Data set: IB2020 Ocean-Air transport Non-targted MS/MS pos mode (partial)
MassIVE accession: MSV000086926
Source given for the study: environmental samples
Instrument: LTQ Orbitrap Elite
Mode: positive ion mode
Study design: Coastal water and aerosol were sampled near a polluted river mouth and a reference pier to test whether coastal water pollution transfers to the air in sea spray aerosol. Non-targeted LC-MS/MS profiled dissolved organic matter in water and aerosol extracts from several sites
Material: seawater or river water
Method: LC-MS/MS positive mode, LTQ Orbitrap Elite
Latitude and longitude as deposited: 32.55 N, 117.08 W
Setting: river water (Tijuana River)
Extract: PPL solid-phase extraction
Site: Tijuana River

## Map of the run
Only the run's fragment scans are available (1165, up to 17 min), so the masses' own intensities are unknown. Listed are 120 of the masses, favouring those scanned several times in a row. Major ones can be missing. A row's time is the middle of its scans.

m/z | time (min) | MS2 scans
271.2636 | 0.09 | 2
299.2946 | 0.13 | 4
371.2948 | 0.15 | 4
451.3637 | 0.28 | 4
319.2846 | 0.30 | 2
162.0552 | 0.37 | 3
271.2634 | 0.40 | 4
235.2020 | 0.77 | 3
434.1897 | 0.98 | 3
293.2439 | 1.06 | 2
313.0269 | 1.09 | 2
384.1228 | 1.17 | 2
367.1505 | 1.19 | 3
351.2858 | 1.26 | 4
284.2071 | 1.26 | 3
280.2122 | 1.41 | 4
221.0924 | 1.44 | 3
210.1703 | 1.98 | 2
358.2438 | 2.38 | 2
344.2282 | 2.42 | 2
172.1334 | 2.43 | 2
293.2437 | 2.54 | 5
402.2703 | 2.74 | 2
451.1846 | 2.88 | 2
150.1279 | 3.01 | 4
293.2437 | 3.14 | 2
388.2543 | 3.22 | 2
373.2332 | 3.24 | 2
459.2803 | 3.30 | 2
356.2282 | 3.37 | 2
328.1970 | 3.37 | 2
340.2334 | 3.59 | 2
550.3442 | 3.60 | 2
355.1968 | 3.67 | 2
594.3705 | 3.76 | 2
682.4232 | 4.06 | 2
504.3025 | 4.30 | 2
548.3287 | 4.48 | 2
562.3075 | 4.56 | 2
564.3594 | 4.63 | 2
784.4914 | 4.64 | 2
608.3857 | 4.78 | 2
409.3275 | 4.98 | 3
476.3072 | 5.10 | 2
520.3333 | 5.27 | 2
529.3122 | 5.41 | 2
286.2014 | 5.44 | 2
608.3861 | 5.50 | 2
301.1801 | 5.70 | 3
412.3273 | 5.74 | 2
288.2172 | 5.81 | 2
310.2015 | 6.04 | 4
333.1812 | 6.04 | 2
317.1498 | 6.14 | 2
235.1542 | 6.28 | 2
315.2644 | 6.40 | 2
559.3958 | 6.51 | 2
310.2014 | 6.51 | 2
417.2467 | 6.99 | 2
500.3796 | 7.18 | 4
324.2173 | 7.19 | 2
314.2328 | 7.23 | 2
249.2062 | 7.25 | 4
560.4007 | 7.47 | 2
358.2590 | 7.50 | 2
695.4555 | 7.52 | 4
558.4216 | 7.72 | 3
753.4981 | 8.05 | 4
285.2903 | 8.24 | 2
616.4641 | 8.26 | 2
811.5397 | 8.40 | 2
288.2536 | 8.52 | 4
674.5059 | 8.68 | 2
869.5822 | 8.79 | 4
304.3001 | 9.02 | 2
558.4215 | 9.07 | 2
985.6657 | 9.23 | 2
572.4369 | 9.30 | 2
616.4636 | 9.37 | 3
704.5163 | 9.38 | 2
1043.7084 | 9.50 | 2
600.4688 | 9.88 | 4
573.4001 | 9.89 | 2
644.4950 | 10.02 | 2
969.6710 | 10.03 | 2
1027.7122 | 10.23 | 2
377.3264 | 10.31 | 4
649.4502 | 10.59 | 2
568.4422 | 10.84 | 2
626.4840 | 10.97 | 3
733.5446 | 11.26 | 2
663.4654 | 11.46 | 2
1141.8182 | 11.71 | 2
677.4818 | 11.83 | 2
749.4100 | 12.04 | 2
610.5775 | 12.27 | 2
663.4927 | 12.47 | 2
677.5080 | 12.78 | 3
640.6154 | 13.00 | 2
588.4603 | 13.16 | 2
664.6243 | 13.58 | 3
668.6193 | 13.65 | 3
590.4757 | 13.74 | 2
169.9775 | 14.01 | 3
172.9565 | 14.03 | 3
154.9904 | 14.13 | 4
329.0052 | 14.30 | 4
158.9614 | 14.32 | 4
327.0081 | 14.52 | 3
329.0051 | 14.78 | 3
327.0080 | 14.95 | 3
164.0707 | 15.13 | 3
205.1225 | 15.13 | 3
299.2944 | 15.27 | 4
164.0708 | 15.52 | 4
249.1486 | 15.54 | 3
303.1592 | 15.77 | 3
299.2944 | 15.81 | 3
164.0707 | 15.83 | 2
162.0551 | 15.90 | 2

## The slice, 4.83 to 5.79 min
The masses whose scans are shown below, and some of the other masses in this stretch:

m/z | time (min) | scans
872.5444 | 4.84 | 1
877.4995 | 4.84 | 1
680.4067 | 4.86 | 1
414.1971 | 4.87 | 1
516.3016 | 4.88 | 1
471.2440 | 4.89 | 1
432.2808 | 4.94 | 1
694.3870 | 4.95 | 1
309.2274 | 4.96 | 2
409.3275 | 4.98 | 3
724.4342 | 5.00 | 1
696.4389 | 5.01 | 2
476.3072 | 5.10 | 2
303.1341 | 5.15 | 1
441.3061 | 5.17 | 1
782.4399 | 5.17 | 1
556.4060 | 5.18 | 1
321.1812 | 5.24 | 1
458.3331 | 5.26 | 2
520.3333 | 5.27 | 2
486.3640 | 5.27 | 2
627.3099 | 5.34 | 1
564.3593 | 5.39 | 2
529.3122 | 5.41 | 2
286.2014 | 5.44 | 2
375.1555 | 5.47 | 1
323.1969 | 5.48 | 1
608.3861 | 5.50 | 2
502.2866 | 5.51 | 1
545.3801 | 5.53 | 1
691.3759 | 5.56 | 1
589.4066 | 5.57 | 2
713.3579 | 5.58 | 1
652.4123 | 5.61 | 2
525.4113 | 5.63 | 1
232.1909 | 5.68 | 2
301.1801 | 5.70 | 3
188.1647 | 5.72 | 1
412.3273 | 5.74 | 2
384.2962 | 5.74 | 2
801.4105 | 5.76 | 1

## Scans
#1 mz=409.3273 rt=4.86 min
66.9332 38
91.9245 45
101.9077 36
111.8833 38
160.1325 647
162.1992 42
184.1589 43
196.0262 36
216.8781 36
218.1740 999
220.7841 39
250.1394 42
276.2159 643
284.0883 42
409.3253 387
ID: Ion C20H45N2O6+, likely [M+H]+ of C20H44N2O6; structure open. Confidence 0.79.
Candidates for C20H44N2O6 [M+H]+, with the chance of each: CC(O)COC(C)CN(CCN(CC(C)O)CC(C)OCC(C)O)CC(C)O (in silico), p=0.10 | other, p=0.90
Peak formulas, by exact mass: m/z 160.1325 C8H18NO2+ | m/z 218.1740 C11H24NO3+ (loss of C9H21NO3) | m/z 276.2159 C14H30NO4+ (loss of C6H15NO2) | m/z 409.3253 precursor

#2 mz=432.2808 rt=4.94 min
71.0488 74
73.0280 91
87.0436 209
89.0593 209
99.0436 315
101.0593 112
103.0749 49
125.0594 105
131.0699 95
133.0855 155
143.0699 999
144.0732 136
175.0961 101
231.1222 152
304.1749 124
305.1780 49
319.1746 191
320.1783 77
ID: Tentatively Nonaethylene glycol, OCCOCCOCCOCCOCCOCCOCCOCCOCCO or a related isomer (C18H38O10, [M+NH4]+). Confidence 0.54.
Candidates for C18H38O10 [M+NH4]+, with the chance of each: Nonaethylene glycol, OCCOCCOCCOCCOCCOCCOCCOCCOCCO, p=0.25 | other, p=0.75
Peak formulas, by exact mass: m/z 71.0488 C4H7O+ | m/z 73.0280 C3H5O2+ | m/z 87.0436 C4H7O2+ | m/z 89.0593 C4H9O2+ | m/z 99.0436 C5H7O2+ | m/z 101.0593 C5H9O2+ | m/z 103.0749 C5H11O2+ | m/z 125.0594 C7H9O2+ | m/z 131.0699 C6H11O3+ | m/z 133.0855 C6H13O3+ | m/z 143.0699 C7H11O3+ | m/z 175.0961 C8H15O4+ | m/z 231.1222 C11H19O5+ | m/z 319.1746 C15H27O7+

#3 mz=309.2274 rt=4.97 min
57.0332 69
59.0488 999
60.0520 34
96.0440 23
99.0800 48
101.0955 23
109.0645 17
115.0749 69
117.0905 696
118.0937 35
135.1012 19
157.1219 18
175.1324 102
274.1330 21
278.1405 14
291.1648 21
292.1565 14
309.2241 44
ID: Ion C15H33O6+, likely [M+H]+ of C15H32O6; structure open. Confidence 0.99. Class: Organooxygen compounds.
Peak formulas, by exact mass: m/z 57.0332 C3H5O+ | m/z 59.0488 C3H7O+ | m/z 99.0800 C6H11O+ | m/z 115.0749 C6H11O2+ | m/z 117.0905 C6H13O2+ (loss of C9H20O4) | m/z 175.1324 C9H19O3+ (loss of C6H14O3) | m/z 309.2241 precursor

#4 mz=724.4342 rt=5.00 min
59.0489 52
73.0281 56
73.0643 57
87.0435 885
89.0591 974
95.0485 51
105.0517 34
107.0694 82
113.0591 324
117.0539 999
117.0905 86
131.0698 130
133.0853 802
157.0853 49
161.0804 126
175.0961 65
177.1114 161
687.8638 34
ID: Ion C31H66NO17+, likely [M+NH4]+ of C31H62O17; structure open. Confidence 0.93. Class: Carboxylic acids and derivatives.
Candidates for C31H62O17 [M+NH4]+, with the chance of each: COC(=O)COCCOCCOCCOCCOCCOCCOCCOCCOCCOCCOCCOCCOCCOCCO, p=0.44 | O=C(O)CCOCCOCCOCCOCCOCCOCCOCCOCCOCCOCCOCCOCCOCCOCCO, p=0.09 | other, p=0.47
Peak formulas, by exact mass: m/z 59.0489 C3H7O+ | m/z 73.0281 C3H5O2+ | m/z 73.0643 C4H9O+ | m/z 87.0435 C4H7O2+ | m/z 89.0591 C4H9O2+ | m/z 95.0485 C6H7O+ | m/z 107.0694 C4H11O3+ | m/z 113.0591 C6H9O2+ | m/z 117.0539 C5H9O3+ | m/z 117.0905 C6H13O2+ | m/z 131.0698 C6H11O3+ | m/z 133.0853 C6H13O3+ | m/z 157.0853 C8H13O3+ | m/z 161.0804 C7H13O4+ | m/z 175.0961 C8H15O4+ | m/z 177.1114 C8H17O4+

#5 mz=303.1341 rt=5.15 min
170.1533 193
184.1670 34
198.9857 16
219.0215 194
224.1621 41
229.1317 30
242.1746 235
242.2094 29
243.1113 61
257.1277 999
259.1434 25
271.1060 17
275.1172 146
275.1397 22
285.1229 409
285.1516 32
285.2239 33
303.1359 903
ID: Losses from the precursor: H2O to 285.1229, CH2O2 to 257.1277. Tentative formulas, best first: C16H19N2O4+, score 0.90. Top candidate: [M+H]+ of C16H18N2O4. If C16H19N2O4+: fragments: 285.1229 C16H17N2O3+, 257.1277 C15H17N2O2+, 243.1113 C14H15N2O2+.

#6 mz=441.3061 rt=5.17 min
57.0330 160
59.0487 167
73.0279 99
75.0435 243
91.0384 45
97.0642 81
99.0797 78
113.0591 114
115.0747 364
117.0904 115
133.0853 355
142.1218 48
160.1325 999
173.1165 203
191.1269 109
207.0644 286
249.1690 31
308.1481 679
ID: Ion C21H45O9+, likely [M+H]+ of C21H44O9; structure open.

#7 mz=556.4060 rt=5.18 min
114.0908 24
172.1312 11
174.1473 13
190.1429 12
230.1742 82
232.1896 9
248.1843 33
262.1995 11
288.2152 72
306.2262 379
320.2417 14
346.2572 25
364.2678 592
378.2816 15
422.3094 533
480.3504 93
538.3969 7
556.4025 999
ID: Precursor ion composition C27H58NO10+; no structure assigned.
Peak formulas, by exact mass: m/z 114.0908 C6H12NO+ | m/z 230.1742 C12H24NO3+ | m/z 248.1843 C12H26NO4+ | m/z 288.2152 C15H30NO4+ | m/z 306.2262 C15H32NO5+ | m/z 364.2678 C18H38NO6+ (loss of C9H20O4) | m/z 422.3094 C21H44NO7+ (loss of C6H14O3) | m/z 480.3504 C24H50NO8+ (loss of C3H8O2) | m/z 556.4025 precursor

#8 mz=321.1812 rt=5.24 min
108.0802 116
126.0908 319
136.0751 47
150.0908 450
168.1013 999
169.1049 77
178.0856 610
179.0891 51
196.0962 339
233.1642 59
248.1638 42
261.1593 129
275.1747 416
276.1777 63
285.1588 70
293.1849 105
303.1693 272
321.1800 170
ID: Ion C17H25N2O4+, likely [M+H]+ of C17H24N2O4; structure open. Confidence 0.92.
Peak formulas, by exact mass: m/z 108.0802 C7H10N+ | m/z 126.0908 C7H12NO+ (loss of C10H13NO3) | m/z 136.0751 C8H10NO+ (loss of C9H15NO3) | m/z 150.0908 C9H12NO+ (loss of C8H13NO3) | m/z 168.1013 C9H14NO2+ (loss of C8H11NO2) | m/z 178.0856 C10H12NO2+ (loss of C7H13NO2) | m/z 196.0962 C10H14NO3+ (loss of C7H11NO) | m/z 233.1642 C14H21N2O+ (loss of C3H4O3) | m/z 248.1638 C15H22NO2+ (loss of C2H3NO2) | m/z 261.1593 C15H21N2O2+ (loss of C2H4O2) | m/z 275.1747 C16H23N2O2+ (loss of CH2O2) | m/z 285.1588 C17H21N2O2+ (loss of 2 H2O) | m/z 293.1849 C16H25N2O3+ (loss of CO) | m/z 303.1693 C17H23N2O3+ (loss of H2O) | m/z 321.1800 precursor

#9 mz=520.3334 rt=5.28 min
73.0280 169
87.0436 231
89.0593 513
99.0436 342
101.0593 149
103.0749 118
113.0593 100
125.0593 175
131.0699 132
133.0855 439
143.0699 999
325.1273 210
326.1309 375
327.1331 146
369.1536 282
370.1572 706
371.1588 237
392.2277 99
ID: Ion C22H50NO12+, likely [M+NH4]+ of C22H46O12; structure open. Confidence 0.77.
Candidates for C22H46O12 [M+NH4]+, with the chance of each: undecaethylene glycol, OCCOCCOCCOCCOCCOCCOCCOCCOCCOCCOCCO, p=0.10 | other, p=0.90
Peak formulas, by exact mass: m/z 73.0280 C3H5O2+ | m/z 87.0436 C4H7O2+ | m/z 89.0593 C4H9O2+ | m/z 99.0436 C5H7O2+ | m/z 101.0593 C5H9O2+ | m/z 103.0749 C5H11O2+ | m/z 113.0593 C6H9O2+ | m/z 125.0593 C7H9O2+ | m/z 131.0699 C6H11O3+ | m/z 133.0855 C6H13O3+ | m/z 143.0699 C7H11O3+

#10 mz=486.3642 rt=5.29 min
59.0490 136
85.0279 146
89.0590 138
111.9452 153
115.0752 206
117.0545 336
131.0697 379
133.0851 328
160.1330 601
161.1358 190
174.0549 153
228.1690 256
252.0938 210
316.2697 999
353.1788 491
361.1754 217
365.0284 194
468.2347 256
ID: Best ion formula, uncertain: C23H52NO9+. This spectrum alone may not be enough to confirm it.

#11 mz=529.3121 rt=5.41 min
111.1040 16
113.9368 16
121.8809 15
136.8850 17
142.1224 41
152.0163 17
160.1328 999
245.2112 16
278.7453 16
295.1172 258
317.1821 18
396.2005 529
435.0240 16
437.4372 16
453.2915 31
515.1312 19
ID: Small ions: 160.1328 C8H18NO2+. Tentative formulas, best first: C26H45N2O9+, score 0.29.

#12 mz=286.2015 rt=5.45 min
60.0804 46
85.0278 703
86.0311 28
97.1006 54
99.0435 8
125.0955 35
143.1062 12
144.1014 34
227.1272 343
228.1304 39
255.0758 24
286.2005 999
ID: Composition C15H28NO4+; not identified further. Confidence 1.00. Class: Fatty Acyls.
Peak formulas, by exact mass: m/z 60.0804 C3H10N+ | m/z 85.0278 C4H5O2+ | m/z 97.1006 C7H13+ (loss of C8H15NO4) | m/z 125.0955 C8H13O+ (loss of C7H15NO3) | m/z 144.1014 C7H14NO2+ (loss of C8H14O2) | m/z 227.1272 C12H19O4+ (loss of C3H9N) | m/z 286.2005 precursor

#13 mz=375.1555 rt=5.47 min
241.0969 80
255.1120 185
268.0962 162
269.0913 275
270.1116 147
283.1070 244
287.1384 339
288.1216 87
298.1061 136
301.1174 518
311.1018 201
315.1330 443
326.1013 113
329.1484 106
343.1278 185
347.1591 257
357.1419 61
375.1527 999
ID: Ion C19H23N2O6+, likely [M+H]+ of C19H22N2O6; structure open. Confidence 0.89.
Peak formulas, by exact mass: m/z 241.0969 C14H13N2O2+ (loss of C5H10O4) | m/z 255.1120 C15H15N2O2+ (loss of C4H8O4) | m/z 268.0962 C16H14NO3+ (loss of C3H9NO3) | m/z 269.0913 C15H13N2O3+ (loss of C4H10O3) | m/z 270.1116 C16H16NO3+ (loss of C3H7NO3) | m/z 283.1070 C16H15N2O3+ (loss of C3H8O3) | m/z 287.1384 C16H19N2O3+ (loss of C3H4O3) | m/z 288.1216 C16H18NO4+ (loss of C3H5NO2) | m/z 298.1061 C17H16NO4+ (loss of C2H7NO2) | m/z 301.1174 C16H17N2O4+ (loss of C3H6O2) | m/z 311.1018 C17H15N2O4+ | m/z 315.1330 C17H19N2O4+ (loss of C2H4O2) | m/z 326.1013 C18H16NO5+ | m/z 329.1484 C18H21N2O4+ (loss of CH2O2) | m/z 343.1278 C18H19N2O5+ (loss of CH4O) | m/z 347.1591 C18H23N2O5+ (loss of CO) | m/z 357.1419 C19H21N2O5+ (loss of H2O) | m/z 375.1527 precursor

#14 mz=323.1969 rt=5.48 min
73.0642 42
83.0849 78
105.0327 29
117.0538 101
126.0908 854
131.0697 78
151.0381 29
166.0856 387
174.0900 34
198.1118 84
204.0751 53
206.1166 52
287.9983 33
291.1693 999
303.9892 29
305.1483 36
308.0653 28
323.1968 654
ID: Ion C17H27N2O4+, likely [M+H]+ of C17H26N2O4; structure open. Confidence 0.72.
Peak formulas, by exact mass: m/z 73.0642 C4H9O+ | m/z 83.0849 C6H11+ | m/z 117.0538 C5H9O3+ | m/z 126.0908 C7H12NO+ (loss of C10H15NO3) | m/z 131.0697 C6H11O3+ (loss of C11H16N2O) | m/z 166.0856 C9H12NO2+ (loss of C8H15NO2) | m/z 198.1118 C10H16NO3+ (loss of C7H11NO) | m/z 206.1166 C12H16NO2+ (loss of C5H11NO2) | m/z 291.1693 C16H23N2O3+ (loss of CH4O) | m/z 323.1968 precursor

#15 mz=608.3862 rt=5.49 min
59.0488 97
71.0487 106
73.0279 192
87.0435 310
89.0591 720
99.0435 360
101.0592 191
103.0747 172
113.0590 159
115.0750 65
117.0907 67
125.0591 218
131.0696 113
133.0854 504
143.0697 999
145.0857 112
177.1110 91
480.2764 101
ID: Tentatively HO-PEG13-OH, OCCOCCOCCOCCOCCOCCOCCOCCOCCOCCOCCOCCOCCO or a related isomer (C26H54O14, [M+NH4]+). Confidence 0.51.
Candidates for C26H54O14 [M+NH4]+, with the chance of each: HO-PEG13-OH, OCCOCCOCCOCCOCCOCCOCCOCCOCCOCCOCCOCCOCCO, p=0.17 | other, p=0.83
Peak formulas, by exact mass: m/z 59.0488 C3H7O+ | m/z 71.0487 C4H7O+ | m/z 73.0279 C3H5O2+ | m/z 87.0435 C4H7O2+ | m/z 89.0591 C4H9O2+ | m/z 99.0435 C5H7O2+ | m/z 101.0592 C5H9O2+ | m/z 103.0747 C5H11O2+ | m/z 113.0590 C6H9O2+ | m/z 115.0750 C6H11O2+ | m/z 117.0907 C6H13O2+ | m/z 125.0591 C7H9O2+ | m/z 131.0696 C6H11O3+ | m/z 133.0854 C6H13O3+ | m/z 143.0697 C7H11O3+ | m/z 145.0857 C7H13O3+ | m/z 177.1110 C8H17O4+

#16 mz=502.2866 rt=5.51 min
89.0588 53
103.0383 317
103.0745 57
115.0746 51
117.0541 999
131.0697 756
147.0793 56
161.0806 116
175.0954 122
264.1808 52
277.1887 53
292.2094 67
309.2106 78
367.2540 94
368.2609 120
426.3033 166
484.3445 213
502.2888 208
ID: Ion C21H44NO12+, likely [M+NH4]+ of C21H40O12; structure open. Confidence 0.94. Class: Carboxylic acids and derivatives.
Candidates for C21H40O12 [M+NH4]+, with the chance of each: CCOC(=O)COCCOCCOCCOCCOCCOCCOCCOCC(=O)OC (in silico), p=0.20 | other, p=0.80
Peak formulas, by exact mass: m/z 89.0588 C4H9O2+ | m/z 103.0383 C4H7O3+ | m/z 103.0745 C5H11O2+ | m/z 115.0746 C6H11O2+ | m/z 117.0541 C5H9O3+ | m/z 131.0697 C6H11O3+ | m/z 147.0793 C10H11O+ | m/z 161.0806 C7H13O4+ | m/z 175.0954 C8H15O4+ | m/z 292.2094 C14H30NO5+ | m/z 502.2888 precursor

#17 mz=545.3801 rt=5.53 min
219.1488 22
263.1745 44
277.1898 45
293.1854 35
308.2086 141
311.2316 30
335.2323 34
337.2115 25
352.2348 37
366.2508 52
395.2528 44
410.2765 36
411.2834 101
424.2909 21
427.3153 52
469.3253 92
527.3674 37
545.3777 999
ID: Losses from the precursor: H2O to 527.3674.

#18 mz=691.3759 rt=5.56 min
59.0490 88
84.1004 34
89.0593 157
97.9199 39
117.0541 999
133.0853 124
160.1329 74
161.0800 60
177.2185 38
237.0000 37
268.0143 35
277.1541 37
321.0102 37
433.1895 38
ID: [M+H]+ of C30H58O17, probably O=C(O)CCOCCOCCOCCOCCOCCOCCOCCOCCOCCOCCOCCOCCOCCC(=O)O. Confidence 0.70. Class: Carboxylic acids and derivatives.
Candidates for C30H58O17 [M+H]+, with the chance of each: O=C(O)CCOCCOCCOCCOCCOCCOCCOCCOCCOCCOCCOCCOCCOCCC(=O)O, p=0.70 | other, p=0.30
Peak formulas, by exact mass: m/z 59.0490 C3H7O+ | m/z 89.0593 C4H9O2+ | m/z 117.0541 C5H9O3+ (piece *CCOCCC(=O)O) | m/z 133.0853 C6H13O3+ | m/z 161.0800 C7H13O4+ (piece *CCOCCOCCC(=O)O)

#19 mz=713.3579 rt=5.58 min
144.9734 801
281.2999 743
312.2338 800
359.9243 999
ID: Elutes with scan 18, and together they fit one molecule, C30H58O17, as [M+H]+ there and [M+Na]+ here. The ion is then C30H58NaO17+.

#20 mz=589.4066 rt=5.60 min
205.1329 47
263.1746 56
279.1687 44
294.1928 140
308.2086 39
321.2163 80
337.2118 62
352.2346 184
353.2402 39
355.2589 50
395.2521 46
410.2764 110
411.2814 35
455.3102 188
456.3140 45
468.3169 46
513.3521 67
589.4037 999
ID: No confident match or formula.

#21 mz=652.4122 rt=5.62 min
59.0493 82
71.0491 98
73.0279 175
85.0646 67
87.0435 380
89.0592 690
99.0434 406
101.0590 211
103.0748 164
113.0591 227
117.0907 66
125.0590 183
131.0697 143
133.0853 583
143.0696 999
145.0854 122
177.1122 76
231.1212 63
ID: Tentatively HO-PEG14-OH, OCCOCCOCCOCCOCCOCCOCCOCCOCCOCCOCCOCCOCCOCCO or a related isomer (C28H58O15, [M+NH4]+). Confidence 0.51.
Peak formulas, by exact mass: m/z 59.0493 C3H7O+ | m/z 71.0491 C4H7O+ | m/z 73.0279 C3H5O2+ | m/z 85.0646 C5H9O+ | m/z 87.0435 C4H7O2+ | m/z 89.0592 C4H9O2+ | m/z 99.0434 C5H7O2+ | m/z 101.0590 C5H9O2+ | m/z 103.0748 C5H11O2+ | m/z 113.0591 C6H9O2+ | m/z 117.0907 C6H13O2+ | m/z 125.0590 C7H9O2+ | m/z 131.0697 C6H11O3+ | m/z 133.0853 C6H13O3+ | m/z 143.0696 C7H11O3+ | m/z 145.0854 C7H13O3+ | m/z 177.1122 C8H17O4+ | m/z 231.1212 C11H19O5+

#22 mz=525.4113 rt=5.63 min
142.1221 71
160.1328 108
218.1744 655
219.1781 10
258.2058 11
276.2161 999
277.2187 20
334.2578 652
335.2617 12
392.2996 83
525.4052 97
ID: Ion C26H57N2O8+, likely [M+H]+ of C26H56N2O8; structure open. Confidence 0.79. Class: Organooxygen compounds.
Candidates for C26H56N2O8 [M+H]+, with the chance of each: CC(O)COC(C)CN(CCN(CC(C)OCC(C)O)CC(C)OCC(C)O)CC(C)OCC(C)O, p=0.48 | CC(CO)OCC(C)N(CCN(CC(C)OC(C)CO)C(C)COC(C)CO)CC(C)OC(C)CO, p=0.04 | other, p=0.48
Peak formulas, by exact mass: m/z 142.1221 C8H16NO+ | m/z 160.1328 C8H18NO2+ | m/z 218.1744 C11H24NO3+ | m/z 276.2161 C14H30NO4+ | m/z 334.2578 C17H36NO5+ (loss of C9H21NO3) | m/z 392.2996 C20H42NO6+ (loss of C6H15NO2) | m/z 525.4052 precursor

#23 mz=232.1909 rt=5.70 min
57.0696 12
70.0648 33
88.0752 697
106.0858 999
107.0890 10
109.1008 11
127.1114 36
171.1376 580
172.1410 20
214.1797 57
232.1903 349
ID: [M+H]+ of C12H25NO3, probably N,N-bis(2-hydroxyethyl)octanamide, CCCCCCCC(=O)N(CCO)CCO. Confidence 0.78.
Candidates for C12H25NO3 [M+H]+, with the chance of each: N,N-bis(2-hydroxyethyl)octanamide, CCCCCCCC(=O)N(CCO)CCO, p=0.78 | other, p=0.22
Peak formulas, by exact mass: m/z 88.0752 C4H10NO+ (loss of C8H16O2) | m/z 106.0858 C4H12NO2+ (piece *N(CCO)CCO) | m/z 171.1376 C10H19O2+ (loss of C2H7NO) | m/z 214.1797 C12H24NO2+ (loss of H2O) | m/z 232.1903 precursor

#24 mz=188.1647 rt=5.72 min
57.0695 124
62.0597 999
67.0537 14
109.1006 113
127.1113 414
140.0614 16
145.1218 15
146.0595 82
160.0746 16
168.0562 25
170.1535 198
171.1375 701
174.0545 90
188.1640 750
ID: [M+H]+ of C10H21NO2; best candidate, uncertain: NAE 8:0, CCCCCCCC(=O)NCCO. Confidence 0.53. Class: Organonitrogen compounds.
Candidates for C10H21NO2 [M+H]+, with the chance of each: NAE 8:0, CCCCCCCC(=O)NCCO, p=0.53 | 2-aminoethyl octanoate, CCCCCCCC(=O)OCCN (in silico), p=0.03 | other, p=0.44
Peak formulas, by exact mass: m/z 57.0695 C4H9+ (loss of C6H13NO2) | m/z 62.0597 C2H8NO+ (loss of C8H14O) | m/z 109.1006 C8H13+ | m/z 127.1113 C8H15O+ (loss of C2H7NO) | m/z 170.1535 C10H20NO+ (loss of H2O) | m/z 171.1375 C10H19O2+ (loss of NH3) | m/z 188.1640 precursor

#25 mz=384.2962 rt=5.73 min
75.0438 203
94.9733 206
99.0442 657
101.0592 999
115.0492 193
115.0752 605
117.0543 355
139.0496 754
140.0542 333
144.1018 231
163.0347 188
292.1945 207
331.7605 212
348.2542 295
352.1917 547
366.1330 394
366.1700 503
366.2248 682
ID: Small ions: 144.1018 C7H14NO2+, 139.0496 C6H7N2O2+, 117.0543 C5H9O3+, 115.0752 C6H11O2+, 115.0492 C4H7N2O2+, 101.0592 C5H9O2+, 99.0442 C5H7O2+, 75.0438 C3H7O2+.

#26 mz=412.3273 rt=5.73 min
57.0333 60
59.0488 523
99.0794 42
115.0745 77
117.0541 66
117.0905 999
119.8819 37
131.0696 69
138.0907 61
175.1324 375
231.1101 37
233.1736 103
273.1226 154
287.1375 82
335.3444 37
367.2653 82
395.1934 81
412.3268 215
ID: Ion C20H46NO7+, likely [M+NH4]+ of C20H42O7; structure open. Confidence 0.94. Class: Organooxygen compounds.
Candidates for C20H42O7 [M+NH4]+, with the chance of each: CCOC(C)COC(C)COC(C)COC(C)COC(C)COC(C)CO, p=0.24 | CCOCC(C)OCC(C)OCC(C)OCC(C)OCC(C)OCC(C)O, p=0.20 | other, p=0.56
Peak formulas, by exact mass: m/z 57.0333 C3H5O+ | m/z 59.0488 C3H7O+ | m/z 99.0794 C6H11O+ | m/z 115.0745 C6H11O2+ | m/z 117.0541 C5H9O3+ | m/z 117.0905 C6H13O2+ | m/z 131.0696 C6H11O3+ | m/z 175.1324 C9H19O3+ | m/z 412.3268 precursor

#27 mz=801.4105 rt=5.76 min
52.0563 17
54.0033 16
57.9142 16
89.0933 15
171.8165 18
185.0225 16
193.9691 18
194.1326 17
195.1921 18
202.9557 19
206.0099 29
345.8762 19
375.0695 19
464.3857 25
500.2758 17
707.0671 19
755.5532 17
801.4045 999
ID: Composition C34H66NaO19+; not identified further. This ion alone may not settle the call.

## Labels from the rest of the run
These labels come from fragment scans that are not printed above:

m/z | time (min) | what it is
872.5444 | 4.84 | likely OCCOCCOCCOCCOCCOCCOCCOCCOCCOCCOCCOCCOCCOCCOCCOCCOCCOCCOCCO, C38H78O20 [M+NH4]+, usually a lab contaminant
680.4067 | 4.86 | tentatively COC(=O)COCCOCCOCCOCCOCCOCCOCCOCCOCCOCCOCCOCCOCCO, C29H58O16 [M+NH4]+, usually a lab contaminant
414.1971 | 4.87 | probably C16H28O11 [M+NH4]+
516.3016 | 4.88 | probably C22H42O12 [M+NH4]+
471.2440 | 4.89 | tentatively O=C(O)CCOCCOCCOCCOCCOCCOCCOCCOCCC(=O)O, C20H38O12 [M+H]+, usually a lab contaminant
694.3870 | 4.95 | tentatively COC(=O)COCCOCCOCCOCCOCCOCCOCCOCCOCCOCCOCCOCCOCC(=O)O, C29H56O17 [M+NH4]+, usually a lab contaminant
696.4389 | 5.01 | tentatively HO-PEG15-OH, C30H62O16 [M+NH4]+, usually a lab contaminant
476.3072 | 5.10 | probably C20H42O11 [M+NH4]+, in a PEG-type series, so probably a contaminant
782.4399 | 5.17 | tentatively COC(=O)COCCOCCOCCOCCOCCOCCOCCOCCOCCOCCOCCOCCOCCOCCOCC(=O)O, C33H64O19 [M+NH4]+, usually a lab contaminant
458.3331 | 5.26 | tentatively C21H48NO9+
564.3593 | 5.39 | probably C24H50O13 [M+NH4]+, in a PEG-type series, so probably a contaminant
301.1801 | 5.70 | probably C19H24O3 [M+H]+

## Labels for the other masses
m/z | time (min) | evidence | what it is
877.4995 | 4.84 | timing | probably [M+Na]+ of the molecule that gives 872.5444 (C38H78O20), usually a lab contaminant
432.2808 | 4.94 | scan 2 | tentatively Nonaethylene glycol or an isomer, C18H38O10 [M+NH4]+, usually a lab contaminant
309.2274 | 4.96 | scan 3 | probably C15H32O6 [M+H]+
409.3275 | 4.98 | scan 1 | probably C20H44N2O6 [M+H]+
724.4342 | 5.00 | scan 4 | probably C31H62O17 [M+NH4]+, in a PEG-type series, so probably a contaminant
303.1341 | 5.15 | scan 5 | unassigned
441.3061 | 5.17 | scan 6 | probably C21H44O9 [M+H]+
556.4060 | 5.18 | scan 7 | C27H58NO10+
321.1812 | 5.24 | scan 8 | probably C17H24N2O4 [M+H]+
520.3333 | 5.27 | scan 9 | probably C22H46O12 [M+NH4]+, in a PEG-type series, so probably a contaminant
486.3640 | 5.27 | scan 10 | tentatively C23H52NO9+
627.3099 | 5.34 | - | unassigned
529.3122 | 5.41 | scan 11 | unassigned
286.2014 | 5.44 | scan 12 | C15H28NO4+
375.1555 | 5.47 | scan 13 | probably C19H22N2O6 [M+H]+
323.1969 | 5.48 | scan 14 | probably C17H26N2O4 [M+H]+
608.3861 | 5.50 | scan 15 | tentatively HO-PEG13-OH or an isomer, C26H54O14 [M+NH4]+, usually a lab contaminant
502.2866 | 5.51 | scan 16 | probably C21H40O12 [M+NH4]+
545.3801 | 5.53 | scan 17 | unassigned
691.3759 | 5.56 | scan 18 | likely O=C(O)CCOCCOCCOCCOCCOCCOCCOCCOCCOCCOCCOCCOCCOCCC(=O)O, C30H58O17 [M+H]+, usually a lab contaminant
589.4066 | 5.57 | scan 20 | unassigned
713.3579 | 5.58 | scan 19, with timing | probably [M+Na]+ of the molecule that gives 691.3759 (C30H58O17), usually a lab contaminant
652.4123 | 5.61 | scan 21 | tentatively HO-PEG14-OH or an isomer, C28H58O15 [M+NH4]+, usually a lab contaminant
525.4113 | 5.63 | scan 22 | probably C26H56N2O8 [M+H]+
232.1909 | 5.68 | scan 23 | likely N,N-bis(2-hydroxyethyl)octanamide, C12H25NO3 [M+H]+, usually a lab contaminant
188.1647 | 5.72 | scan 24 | tentatively NAE 8:0, C10H21NO2 [M+H]+
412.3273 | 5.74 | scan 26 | probably C20H42O7 [M+NH4]+
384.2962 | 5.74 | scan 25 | unassigned
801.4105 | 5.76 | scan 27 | probably C34H66NaO19+

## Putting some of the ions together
- At 4.84 min, 2 masses probably come from one molecule, likely OCCOCCOCCOCCOCCOCCOCCOCCOCCOCCOCCOCCOCCOCCOCCOCCOCCOCCOCCO (C38H78O20), usually a lab contaminant: 872.5444 [M+NH4]+ and 877.4995 [M+Na]+.
- At 5.56 min, 2 masses probably come from one molecule, likely O=C(O)CCOCCOCCOCCOCCOCCOCCOCCOCCOCCOCCOCCOCCOCCC(=O)O (C30H58O17), usually a lab contaminant: 691.3759 [M+H]+ and 713.3579 [M+Na]+.